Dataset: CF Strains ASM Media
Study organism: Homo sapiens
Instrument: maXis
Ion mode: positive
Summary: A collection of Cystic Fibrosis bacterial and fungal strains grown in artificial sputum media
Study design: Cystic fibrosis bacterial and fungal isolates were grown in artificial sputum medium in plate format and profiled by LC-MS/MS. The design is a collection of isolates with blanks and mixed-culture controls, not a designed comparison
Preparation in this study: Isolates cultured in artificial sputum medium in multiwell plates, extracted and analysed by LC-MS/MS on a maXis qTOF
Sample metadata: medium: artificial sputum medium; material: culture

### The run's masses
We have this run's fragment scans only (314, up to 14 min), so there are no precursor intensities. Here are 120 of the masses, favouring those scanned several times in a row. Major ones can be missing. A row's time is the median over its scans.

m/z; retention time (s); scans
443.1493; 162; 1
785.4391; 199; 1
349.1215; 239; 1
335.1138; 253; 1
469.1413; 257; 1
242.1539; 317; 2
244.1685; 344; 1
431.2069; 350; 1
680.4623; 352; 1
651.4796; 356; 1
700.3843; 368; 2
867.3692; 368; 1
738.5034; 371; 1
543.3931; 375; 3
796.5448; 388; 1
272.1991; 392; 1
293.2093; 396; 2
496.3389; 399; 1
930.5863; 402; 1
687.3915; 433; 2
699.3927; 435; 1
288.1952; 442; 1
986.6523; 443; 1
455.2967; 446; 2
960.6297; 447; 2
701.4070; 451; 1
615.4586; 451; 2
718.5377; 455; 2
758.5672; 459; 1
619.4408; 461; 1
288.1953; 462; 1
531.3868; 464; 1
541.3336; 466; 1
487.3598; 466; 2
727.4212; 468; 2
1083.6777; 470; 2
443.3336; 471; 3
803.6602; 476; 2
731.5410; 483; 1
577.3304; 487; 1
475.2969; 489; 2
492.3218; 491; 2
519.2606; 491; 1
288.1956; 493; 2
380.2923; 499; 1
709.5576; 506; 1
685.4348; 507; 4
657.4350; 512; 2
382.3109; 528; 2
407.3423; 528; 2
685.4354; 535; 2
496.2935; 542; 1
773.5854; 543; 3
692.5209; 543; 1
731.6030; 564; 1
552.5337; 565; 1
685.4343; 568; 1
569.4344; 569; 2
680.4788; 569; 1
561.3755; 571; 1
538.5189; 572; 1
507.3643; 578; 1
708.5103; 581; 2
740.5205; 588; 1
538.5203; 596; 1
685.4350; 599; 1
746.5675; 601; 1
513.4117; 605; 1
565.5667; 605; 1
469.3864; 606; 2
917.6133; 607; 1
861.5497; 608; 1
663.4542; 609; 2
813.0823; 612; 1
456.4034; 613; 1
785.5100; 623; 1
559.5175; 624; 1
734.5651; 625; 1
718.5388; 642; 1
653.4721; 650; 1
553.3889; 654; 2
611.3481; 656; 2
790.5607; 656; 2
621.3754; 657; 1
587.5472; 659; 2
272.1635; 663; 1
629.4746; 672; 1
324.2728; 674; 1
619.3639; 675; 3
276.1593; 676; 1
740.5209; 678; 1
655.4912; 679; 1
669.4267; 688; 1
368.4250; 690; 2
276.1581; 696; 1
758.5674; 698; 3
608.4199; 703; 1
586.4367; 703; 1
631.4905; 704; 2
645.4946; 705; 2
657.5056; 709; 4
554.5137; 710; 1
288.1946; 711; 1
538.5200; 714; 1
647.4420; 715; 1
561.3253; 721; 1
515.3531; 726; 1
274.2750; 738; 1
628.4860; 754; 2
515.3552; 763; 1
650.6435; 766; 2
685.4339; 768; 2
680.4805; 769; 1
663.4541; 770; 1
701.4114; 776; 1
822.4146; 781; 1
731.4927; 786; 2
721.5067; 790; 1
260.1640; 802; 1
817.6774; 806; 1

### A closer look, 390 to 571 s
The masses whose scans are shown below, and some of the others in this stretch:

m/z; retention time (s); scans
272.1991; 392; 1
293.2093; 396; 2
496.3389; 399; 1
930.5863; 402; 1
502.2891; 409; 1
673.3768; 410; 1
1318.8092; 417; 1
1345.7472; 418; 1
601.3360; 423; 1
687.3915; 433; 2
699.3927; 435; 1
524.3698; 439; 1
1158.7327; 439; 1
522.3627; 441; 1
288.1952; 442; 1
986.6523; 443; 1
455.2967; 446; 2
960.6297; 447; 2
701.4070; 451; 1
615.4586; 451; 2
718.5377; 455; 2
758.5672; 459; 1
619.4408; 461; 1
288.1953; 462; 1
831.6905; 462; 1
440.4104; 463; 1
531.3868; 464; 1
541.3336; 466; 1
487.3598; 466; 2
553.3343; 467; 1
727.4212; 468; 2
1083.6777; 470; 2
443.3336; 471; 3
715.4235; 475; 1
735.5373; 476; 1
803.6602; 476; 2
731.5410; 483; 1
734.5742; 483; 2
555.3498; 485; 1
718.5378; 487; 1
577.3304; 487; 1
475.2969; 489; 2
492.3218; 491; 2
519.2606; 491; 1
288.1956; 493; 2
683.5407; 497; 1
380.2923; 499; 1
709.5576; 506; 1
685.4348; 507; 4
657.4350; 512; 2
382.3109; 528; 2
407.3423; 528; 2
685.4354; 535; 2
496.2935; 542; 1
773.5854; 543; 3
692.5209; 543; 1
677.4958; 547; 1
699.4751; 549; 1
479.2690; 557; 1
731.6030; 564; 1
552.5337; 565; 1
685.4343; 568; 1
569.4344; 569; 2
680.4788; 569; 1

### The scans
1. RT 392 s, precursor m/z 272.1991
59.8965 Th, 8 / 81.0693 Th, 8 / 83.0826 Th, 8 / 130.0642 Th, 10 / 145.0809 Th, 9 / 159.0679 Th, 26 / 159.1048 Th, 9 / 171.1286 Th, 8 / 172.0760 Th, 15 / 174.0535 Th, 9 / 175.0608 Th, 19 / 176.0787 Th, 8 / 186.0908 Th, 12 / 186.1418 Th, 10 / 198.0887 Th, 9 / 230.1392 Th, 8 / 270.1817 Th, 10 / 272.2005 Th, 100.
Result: Ion formula C18H26NO+; adduct and structure open. A better scan would help confirm this.

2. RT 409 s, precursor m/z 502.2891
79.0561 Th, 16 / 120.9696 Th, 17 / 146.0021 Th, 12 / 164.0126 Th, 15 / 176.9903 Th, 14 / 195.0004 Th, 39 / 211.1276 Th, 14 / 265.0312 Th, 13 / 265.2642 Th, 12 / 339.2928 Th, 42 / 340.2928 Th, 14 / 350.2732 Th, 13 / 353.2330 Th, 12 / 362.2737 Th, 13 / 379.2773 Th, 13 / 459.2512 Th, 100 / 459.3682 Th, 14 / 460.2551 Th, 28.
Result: Likely the lipid LPE 18:1 (C23H46NO7P, [M+Na]+).

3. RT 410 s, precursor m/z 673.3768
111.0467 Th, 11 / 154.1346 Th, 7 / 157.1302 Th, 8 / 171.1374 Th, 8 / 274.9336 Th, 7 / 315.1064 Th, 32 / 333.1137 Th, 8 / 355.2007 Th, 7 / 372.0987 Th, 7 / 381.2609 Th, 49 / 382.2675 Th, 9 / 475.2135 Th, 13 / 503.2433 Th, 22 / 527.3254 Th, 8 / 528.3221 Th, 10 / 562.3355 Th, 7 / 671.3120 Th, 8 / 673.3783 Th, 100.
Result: C32H58NaO13+; most likely C32H58O13 as [M+Na]+. No structure assigned. Estimated probability 0.81.
Candidates for C32H58O13 [M+Na]+, with the chance of each: Rha-Rha-C10-C10, CCCCCCCC(CC(=O)O)OC(=O)CC(CCCCCCC)OC1OC(C)C(O)C(O)C1OC1OC(C)C(O)C(O)C1O, p=0.38 | CCCCCCCC(CC(=O)O)OC(=O)CC(CCCCCCC)OC1OC(C)C(O)C(OC2OC(C)C(O)C(O)C2O)C1O, p=0.10 | CCCCCC(C)C(CC(=O)O)OC(=O)CC(OC1OC(C)C(O)C(O)C1OC1OC(C)C(O)C(O)C1O)C(C)CCCCC, p=0.07 | none of these, p=0.45

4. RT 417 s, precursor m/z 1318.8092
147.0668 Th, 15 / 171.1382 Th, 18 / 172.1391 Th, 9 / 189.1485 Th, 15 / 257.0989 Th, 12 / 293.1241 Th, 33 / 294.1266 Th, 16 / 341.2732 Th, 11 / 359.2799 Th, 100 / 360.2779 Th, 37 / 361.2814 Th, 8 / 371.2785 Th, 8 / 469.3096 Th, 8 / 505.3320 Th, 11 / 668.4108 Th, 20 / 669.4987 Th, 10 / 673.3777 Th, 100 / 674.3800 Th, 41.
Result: C64H120NO26+; most likely C32H58O13 as [2M+NH4]+. No structure assigned. Another ion of the same compound would help confirm this. Estimated probability 0.75.

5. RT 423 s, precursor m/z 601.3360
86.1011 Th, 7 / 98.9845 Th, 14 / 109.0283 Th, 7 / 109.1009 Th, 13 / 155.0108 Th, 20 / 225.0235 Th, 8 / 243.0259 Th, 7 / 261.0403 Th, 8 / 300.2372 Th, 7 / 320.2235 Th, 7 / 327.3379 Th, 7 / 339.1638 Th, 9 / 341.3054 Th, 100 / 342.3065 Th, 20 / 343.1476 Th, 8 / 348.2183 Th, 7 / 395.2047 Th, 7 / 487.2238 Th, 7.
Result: Likely the lipid LPI 18:0 (C27H53O12P, [M+H]+). Estimated probability 0.75.

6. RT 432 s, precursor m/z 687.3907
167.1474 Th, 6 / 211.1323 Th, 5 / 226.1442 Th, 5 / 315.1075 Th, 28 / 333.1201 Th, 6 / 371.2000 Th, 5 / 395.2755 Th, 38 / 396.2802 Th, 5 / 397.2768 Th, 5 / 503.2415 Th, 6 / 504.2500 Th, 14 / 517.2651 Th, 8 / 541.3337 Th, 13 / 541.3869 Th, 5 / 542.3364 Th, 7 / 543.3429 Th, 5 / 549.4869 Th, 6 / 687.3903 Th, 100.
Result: C33H60NaO13+; most likely C33H60O13 as [M+Na]+. No structure assigned. Estimated probability 0.81.
Candidates for C33H60O13 [M+Na]+, with the chance of each: CCCCCCCCC(CC(=O)O)OC(=O)CC(CCCCCCC)OC1OC(C)C(O)C(O)C1OC1OC(C)C(O)C(O)C1O (in silico), p=0.08 | CCCCCCCC(CC(=O)OC)OC(=O)CC(CCCCCCC)OC1OC(C)C(O)C(O)C1OC1OC(C)C(O)C(O)C1O (in silico), p=0.03 | none of these, p=0.89

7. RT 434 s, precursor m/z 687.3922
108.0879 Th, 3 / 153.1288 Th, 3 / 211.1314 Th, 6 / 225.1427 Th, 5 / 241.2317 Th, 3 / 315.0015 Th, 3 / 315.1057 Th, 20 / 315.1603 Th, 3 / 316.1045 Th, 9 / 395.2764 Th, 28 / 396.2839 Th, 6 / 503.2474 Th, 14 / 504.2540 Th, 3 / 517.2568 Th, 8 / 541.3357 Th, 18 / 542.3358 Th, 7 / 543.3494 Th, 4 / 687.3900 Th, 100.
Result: C33H60NaO13+; most likely C33H60O13 as [M+Na]+. No structure assigned. Estimated probability 0.81.
Candidates for C33H60O13 [M+Na]+, with the chance of each: CCCCCCCCC(CC(=O)O)OC(=O)CC(CCCCCCC)OC1OC(C)C(O)C(O)C1OC1OC(C)C(O)C(O)C1O (in silico), p=0.08 | CCCCCCCC(CC(=O)OC)OC(=O)CC(CCCCCCC)OC1OC(C)C(O)C(O)C1OC1OC(C)C(O)C(O)C1O (in silico), p=0.03 | none of these, p=0.89

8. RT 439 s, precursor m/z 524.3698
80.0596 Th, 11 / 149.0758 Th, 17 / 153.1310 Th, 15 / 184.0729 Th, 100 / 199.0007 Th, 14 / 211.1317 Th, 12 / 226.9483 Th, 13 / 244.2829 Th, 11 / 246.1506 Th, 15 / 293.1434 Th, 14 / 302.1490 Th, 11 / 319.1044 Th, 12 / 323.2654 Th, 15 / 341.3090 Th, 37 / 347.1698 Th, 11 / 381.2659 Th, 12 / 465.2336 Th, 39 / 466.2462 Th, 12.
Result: Ion formula probably C26H55NO7P+.

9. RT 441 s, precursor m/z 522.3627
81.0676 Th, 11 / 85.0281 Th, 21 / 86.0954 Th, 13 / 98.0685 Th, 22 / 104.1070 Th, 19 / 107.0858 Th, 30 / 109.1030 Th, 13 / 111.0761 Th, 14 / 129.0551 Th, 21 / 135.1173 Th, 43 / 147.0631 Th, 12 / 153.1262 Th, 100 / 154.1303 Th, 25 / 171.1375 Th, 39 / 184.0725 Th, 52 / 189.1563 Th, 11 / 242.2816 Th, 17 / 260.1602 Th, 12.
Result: Small ions: 135.1173 C10H15+, 107.0858 C8H11+, 104.1070 C5H14NO+, 86.0954 C5H12N+. Possible markers: 104.1070 (choline).

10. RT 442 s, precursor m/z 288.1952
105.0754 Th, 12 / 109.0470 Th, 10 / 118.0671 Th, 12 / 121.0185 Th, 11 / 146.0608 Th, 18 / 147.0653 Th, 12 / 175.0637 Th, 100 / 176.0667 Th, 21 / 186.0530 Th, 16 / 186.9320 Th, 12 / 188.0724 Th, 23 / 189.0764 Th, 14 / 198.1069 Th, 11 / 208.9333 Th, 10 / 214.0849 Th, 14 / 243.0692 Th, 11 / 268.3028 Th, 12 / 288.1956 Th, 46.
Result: Ion formula C18H26NO2+; adduct and structure open.

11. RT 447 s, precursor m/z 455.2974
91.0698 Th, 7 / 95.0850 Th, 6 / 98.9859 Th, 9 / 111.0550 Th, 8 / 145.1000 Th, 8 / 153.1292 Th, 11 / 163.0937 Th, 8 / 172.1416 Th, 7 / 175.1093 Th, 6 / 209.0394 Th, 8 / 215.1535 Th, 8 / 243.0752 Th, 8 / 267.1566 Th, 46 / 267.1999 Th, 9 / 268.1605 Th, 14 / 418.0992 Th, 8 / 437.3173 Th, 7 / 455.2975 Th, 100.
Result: Small ions: 111.0550 C5H7N2O+.

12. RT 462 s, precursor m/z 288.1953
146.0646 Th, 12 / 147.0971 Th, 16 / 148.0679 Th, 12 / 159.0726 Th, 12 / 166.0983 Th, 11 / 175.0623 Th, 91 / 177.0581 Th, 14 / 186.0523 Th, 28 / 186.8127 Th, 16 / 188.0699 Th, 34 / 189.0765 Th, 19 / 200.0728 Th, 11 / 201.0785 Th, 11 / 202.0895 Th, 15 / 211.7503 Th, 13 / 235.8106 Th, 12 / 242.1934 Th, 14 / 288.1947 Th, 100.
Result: Ion formula C18H26NO2+; adduct and structure open.

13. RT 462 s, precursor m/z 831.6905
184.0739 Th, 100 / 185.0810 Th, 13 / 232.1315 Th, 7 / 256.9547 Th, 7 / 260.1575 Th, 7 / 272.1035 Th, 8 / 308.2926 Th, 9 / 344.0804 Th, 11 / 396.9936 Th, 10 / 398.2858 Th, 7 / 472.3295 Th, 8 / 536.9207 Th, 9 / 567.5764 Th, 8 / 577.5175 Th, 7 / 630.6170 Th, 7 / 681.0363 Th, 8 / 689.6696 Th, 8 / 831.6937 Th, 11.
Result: Ion formula probably C47H96N2O7P+.

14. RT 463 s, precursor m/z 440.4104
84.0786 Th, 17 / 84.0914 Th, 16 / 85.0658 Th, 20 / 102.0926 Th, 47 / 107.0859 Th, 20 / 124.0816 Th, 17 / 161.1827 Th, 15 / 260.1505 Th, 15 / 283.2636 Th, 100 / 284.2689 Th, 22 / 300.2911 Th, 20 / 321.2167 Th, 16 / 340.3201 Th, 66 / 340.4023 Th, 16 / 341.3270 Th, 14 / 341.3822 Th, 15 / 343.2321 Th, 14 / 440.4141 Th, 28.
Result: Ion formula probably C27H54NO3+. Estimated probability 0.60.

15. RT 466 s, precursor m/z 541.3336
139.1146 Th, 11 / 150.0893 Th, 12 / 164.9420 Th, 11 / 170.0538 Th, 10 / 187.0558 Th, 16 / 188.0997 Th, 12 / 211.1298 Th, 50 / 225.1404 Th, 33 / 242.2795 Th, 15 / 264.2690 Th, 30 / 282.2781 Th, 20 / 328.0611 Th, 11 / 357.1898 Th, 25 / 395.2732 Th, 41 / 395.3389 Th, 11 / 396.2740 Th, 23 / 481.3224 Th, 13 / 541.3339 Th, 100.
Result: Ion formula probably C27H50NaO9+. A better scan would help confirm this.

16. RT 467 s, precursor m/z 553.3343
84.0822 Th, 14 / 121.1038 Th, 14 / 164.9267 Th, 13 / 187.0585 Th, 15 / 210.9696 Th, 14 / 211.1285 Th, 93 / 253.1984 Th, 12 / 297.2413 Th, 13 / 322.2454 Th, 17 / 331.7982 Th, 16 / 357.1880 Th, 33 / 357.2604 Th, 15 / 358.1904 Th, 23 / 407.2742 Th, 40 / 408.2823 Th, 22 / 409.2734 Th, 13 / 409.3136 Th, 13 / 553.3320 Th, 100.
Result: Neutral losses: C6H10O4 to 407.2742.

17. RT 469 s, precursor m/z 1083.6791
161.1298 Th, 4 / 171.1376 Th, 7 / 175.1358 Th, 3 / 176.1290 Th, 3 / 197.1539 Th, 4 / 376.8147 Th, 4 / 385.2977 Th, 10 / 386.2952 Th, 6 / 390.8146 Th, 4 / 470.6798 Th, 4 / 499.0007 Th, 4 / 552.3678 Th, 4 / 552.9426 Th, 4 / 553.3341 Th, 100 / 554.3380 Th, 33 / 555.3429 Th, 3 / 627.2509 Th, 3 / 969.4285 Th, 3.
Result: Ion formula C56H100NaO18+; adduct and structure open. Another ion of the same compound would help confirm this. Some main peaks are unassigned, so the spectrum may be mixed.

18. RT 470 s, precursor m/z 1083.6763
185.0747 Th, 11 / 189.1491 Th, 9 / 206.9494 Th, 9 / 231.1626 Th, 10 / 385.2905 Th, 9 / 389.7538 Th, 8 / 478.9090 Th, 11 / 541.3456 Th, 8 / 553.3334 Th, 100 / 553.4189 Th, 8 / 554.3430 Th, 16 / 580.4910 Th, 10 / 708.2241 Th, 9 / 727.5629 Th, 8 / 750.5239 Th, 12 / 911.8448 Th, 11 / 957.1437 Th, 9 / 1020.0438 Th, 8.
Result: Ion formula C56H100NaO18+; adduct and structure open. Another ion of the same compound would help confirm this. Some main peaks are unassigned, so the spectrum may be mixed.

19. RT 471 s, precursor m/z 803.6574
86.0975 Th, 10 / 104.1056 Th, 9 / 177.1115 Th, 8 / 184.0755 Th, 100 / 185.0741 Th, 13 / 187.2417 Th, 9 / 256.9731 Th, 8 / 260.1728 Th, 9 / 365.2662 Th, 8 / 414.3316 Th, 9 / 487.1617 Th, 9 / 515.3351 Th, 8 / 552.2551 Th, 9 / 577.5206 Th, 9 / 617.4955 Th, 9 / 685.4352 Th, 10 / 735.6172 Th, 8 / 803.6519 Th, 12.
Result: Ion formula probably C45H92N2O7P+.

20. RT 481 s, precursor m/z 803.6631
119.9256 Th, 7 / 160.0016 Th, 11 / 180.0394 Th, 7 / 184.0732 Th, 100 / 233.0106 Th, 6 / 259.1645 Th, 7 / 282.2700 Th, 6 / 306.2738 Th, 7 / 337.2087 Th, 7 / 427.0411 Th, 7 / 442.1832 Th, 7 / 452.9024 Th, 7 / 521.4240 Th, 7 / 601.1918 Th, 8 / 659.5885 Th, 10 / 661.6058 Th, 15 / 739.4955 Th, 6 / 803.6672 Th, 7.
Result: Likely the lipid SM 40:1;O3 (C45H91N2O7P, [M+H]+). Estimated probability 0.75.

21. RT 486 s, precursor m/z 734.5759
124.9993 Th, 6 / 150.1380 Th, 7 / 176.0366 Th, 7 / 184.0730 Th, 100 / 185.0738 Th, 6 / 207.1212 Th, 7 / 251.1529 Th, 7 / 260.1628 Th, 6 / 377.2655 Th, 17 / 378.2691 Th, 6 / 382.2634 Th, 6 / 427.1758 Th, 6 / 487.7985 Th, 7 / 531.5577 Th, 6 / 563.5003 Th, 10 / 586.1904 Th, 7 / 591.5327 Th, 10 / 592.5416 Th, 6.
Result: Ion formula probably C40H81NO8P+. Estimated probability 0.69. Class: Glycerophospholipids.

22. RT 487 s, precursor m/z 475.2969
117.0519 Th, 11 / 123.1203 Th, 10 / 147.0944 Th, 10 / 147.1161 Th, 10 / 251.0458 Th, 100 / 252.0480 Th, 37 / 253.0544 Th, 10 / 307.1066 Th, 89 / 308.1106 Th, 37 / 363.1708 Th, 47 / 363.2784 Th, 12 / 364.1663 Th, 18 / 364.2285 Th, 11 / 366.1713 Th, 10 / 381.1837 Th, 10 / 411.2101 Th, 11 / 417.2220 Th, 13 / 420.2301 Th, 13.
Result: C28H44O4P+; most likely C28H43O4P as [M+H]+. No structure assigned.

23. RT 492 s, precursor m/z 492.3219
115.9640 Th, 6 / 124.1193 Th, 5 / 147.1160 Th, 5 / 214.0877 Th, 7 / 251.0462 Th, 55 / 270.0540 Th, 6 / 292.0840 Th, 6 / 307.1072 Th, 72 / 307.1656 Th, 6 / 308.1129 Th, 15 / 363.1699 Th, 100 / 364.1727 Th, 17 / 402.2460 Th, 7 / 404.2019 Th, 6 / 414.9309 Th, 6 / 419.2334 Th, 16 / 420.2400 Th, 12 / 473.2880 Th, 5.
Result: Elutes with scan 22, and together they fit one molecule, C28H43O4P, as [M+H]+ there and [M+NH4]+ here. [M+NH4]+ of C28H43O4P; best candidate, uncertain: bis(2,4-ditert-butylphenyl) hydrogen phosphate, CC(C)(C)c1ccc(OP(=O)(O)Oc2ccc(C(C)(C)C)cc2C(C)(C)C)c(C(C)(C)C)c1. Estimated probability 0.59. Class: Organic phosphoric acids and derivatives.
Candidates for C28H43O4P [M+NH4]+, with the chance of each: bis(2,4-ditert-butylphenyl) hydrogen phosphate, CC(C)(C)c1ccc(OP(=O)(O)Oc2ccc(C(C)(C)C)cc2C(C)(C)C)c(C(C)(C)C)c1, p=0.59 | bis(2,6-ditert-butylphenyl) hydrogen phosphate, CC(C)(C)c1cccc(C(C)(C)C)c1OP(=O)(O)Oc1c(C(C)(C)C)cccc1C(C)(C)C, p=0.04 | bis(3,5-ditert-butylphenyl) hydrogen phosphate, CC(C)(C)c1cc(OP(=O)(O)Oc2cc(C(C)(C)C)cc(C(C)(C)C)c2)cc(C(C)(C)C)c1, p=0.03 | none of these, p=0.34

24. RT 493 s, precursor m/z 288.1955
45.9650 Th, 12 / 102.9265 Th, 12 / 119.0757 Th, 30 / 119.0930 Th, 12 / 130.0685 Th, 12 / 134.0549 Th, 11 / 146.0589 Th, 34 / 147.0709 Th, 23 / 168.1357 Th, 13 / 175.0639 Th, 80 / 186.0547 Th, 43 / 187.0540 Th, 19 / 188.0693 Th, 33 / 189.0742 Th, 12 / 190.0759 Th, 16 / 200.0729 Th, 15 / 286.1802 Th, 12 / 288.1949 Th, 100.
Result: Ion formula C18H26NO2+; adduct and structure open.

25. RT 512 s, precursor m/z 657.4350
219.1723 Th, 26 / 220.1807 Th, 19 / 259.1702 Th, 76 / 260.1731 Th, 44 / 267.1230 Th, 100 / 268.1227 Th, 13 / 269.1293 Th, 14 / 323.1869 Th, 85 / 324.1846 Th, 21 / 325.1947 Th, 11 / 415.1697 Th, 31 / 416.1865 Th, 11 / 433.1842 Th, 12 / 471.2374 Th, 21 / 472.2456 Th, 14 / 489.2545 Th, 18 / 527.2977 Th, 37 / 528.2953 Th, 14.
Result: C39H61O8+; most likely C39H60O8 as [M+H]+. No structure assigned. Estimated probability 0.74.
Candidates for C39H60O8 [M+H]+, with the chance of each: CC(C)(C)c1cc(CCC(=O)OCC(CO)(CO)COC(=O)CCc2cc(C(C)(C)C)c(O)c(C(C)(C)C)c2)cc(C(C)(C)C)c1O, p=0.45 | CC(C)(C)c1cc(CCC(=O)OCC(C)(COC(=O)CCc2cc(C(C)(C)C)c(O)c(C(C)(C)C)c2)C(O)O)cc(C(C)(C)C)c1O, p=0.06 | CC(C)(C)c1cc(CCC(=O)OCOCCCOCOC(=O)CCc2cc(C(C)(C)C)c(O)c(C(C)(C)C)c2)cc(C(C)(C)C)c1O, p=0.04 | none of these, p=0.45

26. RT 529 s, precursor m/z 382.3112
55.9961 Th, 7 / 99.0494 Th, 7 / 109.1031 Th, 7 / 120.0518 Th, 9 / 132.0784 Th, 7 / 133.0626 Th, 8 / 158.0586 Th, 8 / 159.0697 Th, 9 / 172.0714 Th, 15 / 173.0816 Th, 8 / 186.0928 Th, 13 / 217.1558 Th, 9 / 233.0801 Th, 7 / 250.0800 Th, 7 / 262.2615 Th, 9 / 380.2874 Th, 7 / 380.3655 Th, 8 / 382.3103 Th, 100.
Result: Ion formula probably C26H40NO+. A better scan would help confirm this.

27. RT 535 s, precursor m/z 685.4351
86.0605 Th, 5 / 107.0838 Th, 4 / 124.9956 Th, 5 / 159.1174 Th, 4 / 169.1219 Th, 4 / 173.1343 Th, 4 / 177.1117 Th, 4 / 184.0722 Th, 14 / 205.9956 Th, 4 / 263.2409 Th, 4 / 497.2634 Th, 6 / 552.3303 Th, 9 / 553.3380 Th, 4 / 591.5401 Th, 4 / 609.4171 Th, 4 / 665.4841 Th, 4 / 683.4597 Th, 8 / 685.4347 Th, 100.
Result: Small ions: 159.1174 C12H15+, 86.0605 C4H8NO+.

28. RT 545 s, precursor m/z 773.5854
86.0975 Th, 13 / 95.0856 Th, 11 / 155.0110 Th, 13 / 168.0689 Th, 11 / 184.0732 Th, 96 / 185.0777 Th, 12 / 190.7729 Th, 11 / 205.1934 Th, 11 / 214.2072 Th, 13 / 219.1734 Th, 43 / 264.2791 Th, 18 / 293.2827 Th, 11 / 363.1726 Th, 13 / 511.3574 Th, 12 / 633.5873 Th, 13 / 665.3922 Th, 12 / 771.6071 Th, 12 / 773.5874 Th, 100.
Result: C42H82N2O8P+; most likely C42H78NO8P as [M+NH4]+. No structure assigned. A better scan would help confirm this. Estimated probability 0.73.

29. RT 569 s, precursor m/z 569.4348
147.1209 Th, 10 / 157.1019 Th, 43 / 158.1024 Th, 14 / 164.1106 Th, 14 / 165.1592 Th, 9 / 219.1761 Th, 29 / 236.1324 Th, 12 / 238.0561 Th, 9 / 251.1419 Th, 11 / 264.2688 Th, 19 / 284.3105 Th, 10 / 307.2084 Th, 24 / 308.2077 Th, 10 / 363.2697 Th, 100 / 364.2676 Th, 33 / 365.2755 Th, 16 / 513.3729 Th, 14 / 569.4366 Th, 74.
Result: Neutral losses: C4H8 to 513.3729. Small ions: 157.1019 C12H13+.

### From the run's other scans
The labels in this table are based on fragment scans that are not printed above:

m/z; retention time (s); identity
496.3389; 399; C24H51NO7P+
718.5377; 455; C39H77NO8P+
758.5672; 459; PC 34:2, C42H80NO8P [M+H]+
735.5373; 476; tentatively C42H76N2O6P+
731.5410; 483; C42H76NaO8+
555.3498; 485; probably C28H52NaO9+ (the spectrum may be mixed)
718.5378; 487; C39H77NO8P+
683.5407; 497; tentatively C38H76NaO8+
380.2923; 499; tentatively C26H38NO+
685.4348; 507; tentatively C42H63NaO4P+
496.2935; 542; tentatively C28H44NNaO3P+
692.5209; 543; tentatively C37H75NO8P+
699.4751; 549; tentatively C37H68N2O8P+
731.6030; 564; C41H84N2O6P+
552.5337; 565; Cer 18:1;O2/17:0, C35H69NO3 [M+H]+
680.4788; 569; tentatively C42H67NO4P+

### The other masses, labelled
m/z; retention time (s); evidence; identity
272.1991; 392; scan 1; probably C18H26NO+
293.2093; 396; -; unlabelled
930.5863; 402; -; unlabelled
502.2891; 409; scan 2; likely LPE 18:1, C23H46NO7P [M+Na]+
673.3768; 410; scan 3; probably C32H58O13 [M+Na]+
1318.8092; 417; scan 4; probably C32H58O13 [2M+NH4]+
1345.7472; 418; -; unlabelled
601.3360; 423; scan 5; likely LPI 18:0, C27H53O12P [M+H]+
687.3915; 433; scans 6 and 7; probably C33H60O13 [M+Na]+
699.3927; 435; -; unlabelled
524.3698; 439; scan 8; tentatively C26H55NO7P+
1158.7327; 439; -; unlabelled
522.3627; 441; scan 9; unlabelled
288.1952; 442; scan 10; probably C18H26NO2+
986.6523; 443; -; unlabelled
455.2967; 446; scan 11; unlabelled
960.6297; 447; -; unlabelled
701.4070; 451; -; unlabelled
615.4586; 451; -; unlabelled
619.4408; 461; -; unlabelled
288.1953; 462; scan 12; probably C18H26NO2+
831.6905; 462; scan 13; tentatively C47H96N2O7P+
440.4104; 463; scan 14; tentatively C27H54NO3+
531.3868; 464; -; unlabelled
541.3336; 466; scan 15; tentatively C27H50NaO9+
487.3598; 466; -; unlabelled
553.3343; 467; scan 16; unlabelled
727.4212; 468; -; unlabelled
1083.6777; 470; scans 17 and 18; probably C56H100NaO18+ (the spectrum may be mixed)
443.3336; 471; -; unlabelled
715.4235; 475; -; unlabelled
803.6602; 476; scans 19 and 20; likely SM 40:1;O3, C45H91N2O7P [M+H]+
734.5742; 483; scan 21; tentatively C40H81NO8P+
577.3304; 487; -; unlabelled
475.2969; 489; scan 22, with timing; probably [M+H]+ of the molecule that gives 492.3218 (C28H43O4P), usually a lab contaminant
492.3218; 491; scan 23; tentatively bis(2,4-ditert-butylphenyl) hydrogen phosphate, C28H43O4P [M+NH4]+, usually a lab contaminant
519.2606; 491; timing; probably [M+2Na-H]+ of the molecule that gives 492.3218 (C28H43O4P), usually a lab contaminant
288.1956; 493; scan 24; probably C18H26NO2+
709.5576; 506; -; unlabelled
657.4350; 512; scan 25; probably C39H60O8 [M+H]+
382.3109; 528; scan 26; tentatively C26H40NO+
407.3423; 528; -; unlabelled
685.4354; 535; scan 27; unlabelled
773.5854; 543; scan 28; probably C42H78NO8P [M+NH4]+
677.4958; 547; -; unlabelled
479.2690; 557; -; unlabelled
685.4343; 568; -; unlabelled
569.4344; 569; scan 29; unlabelled

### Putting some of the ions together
- At 491 s, 3 masses probably come from one molecule, tentatively bis(2,4-ditert-butylphenyl) hydrogen phosphate (C28H43O4P), usually a lab contaminant: 492.3218 [M+NH4]+, 475.2969 [M+H]+ and 519.2606 [M+2Na-H]+.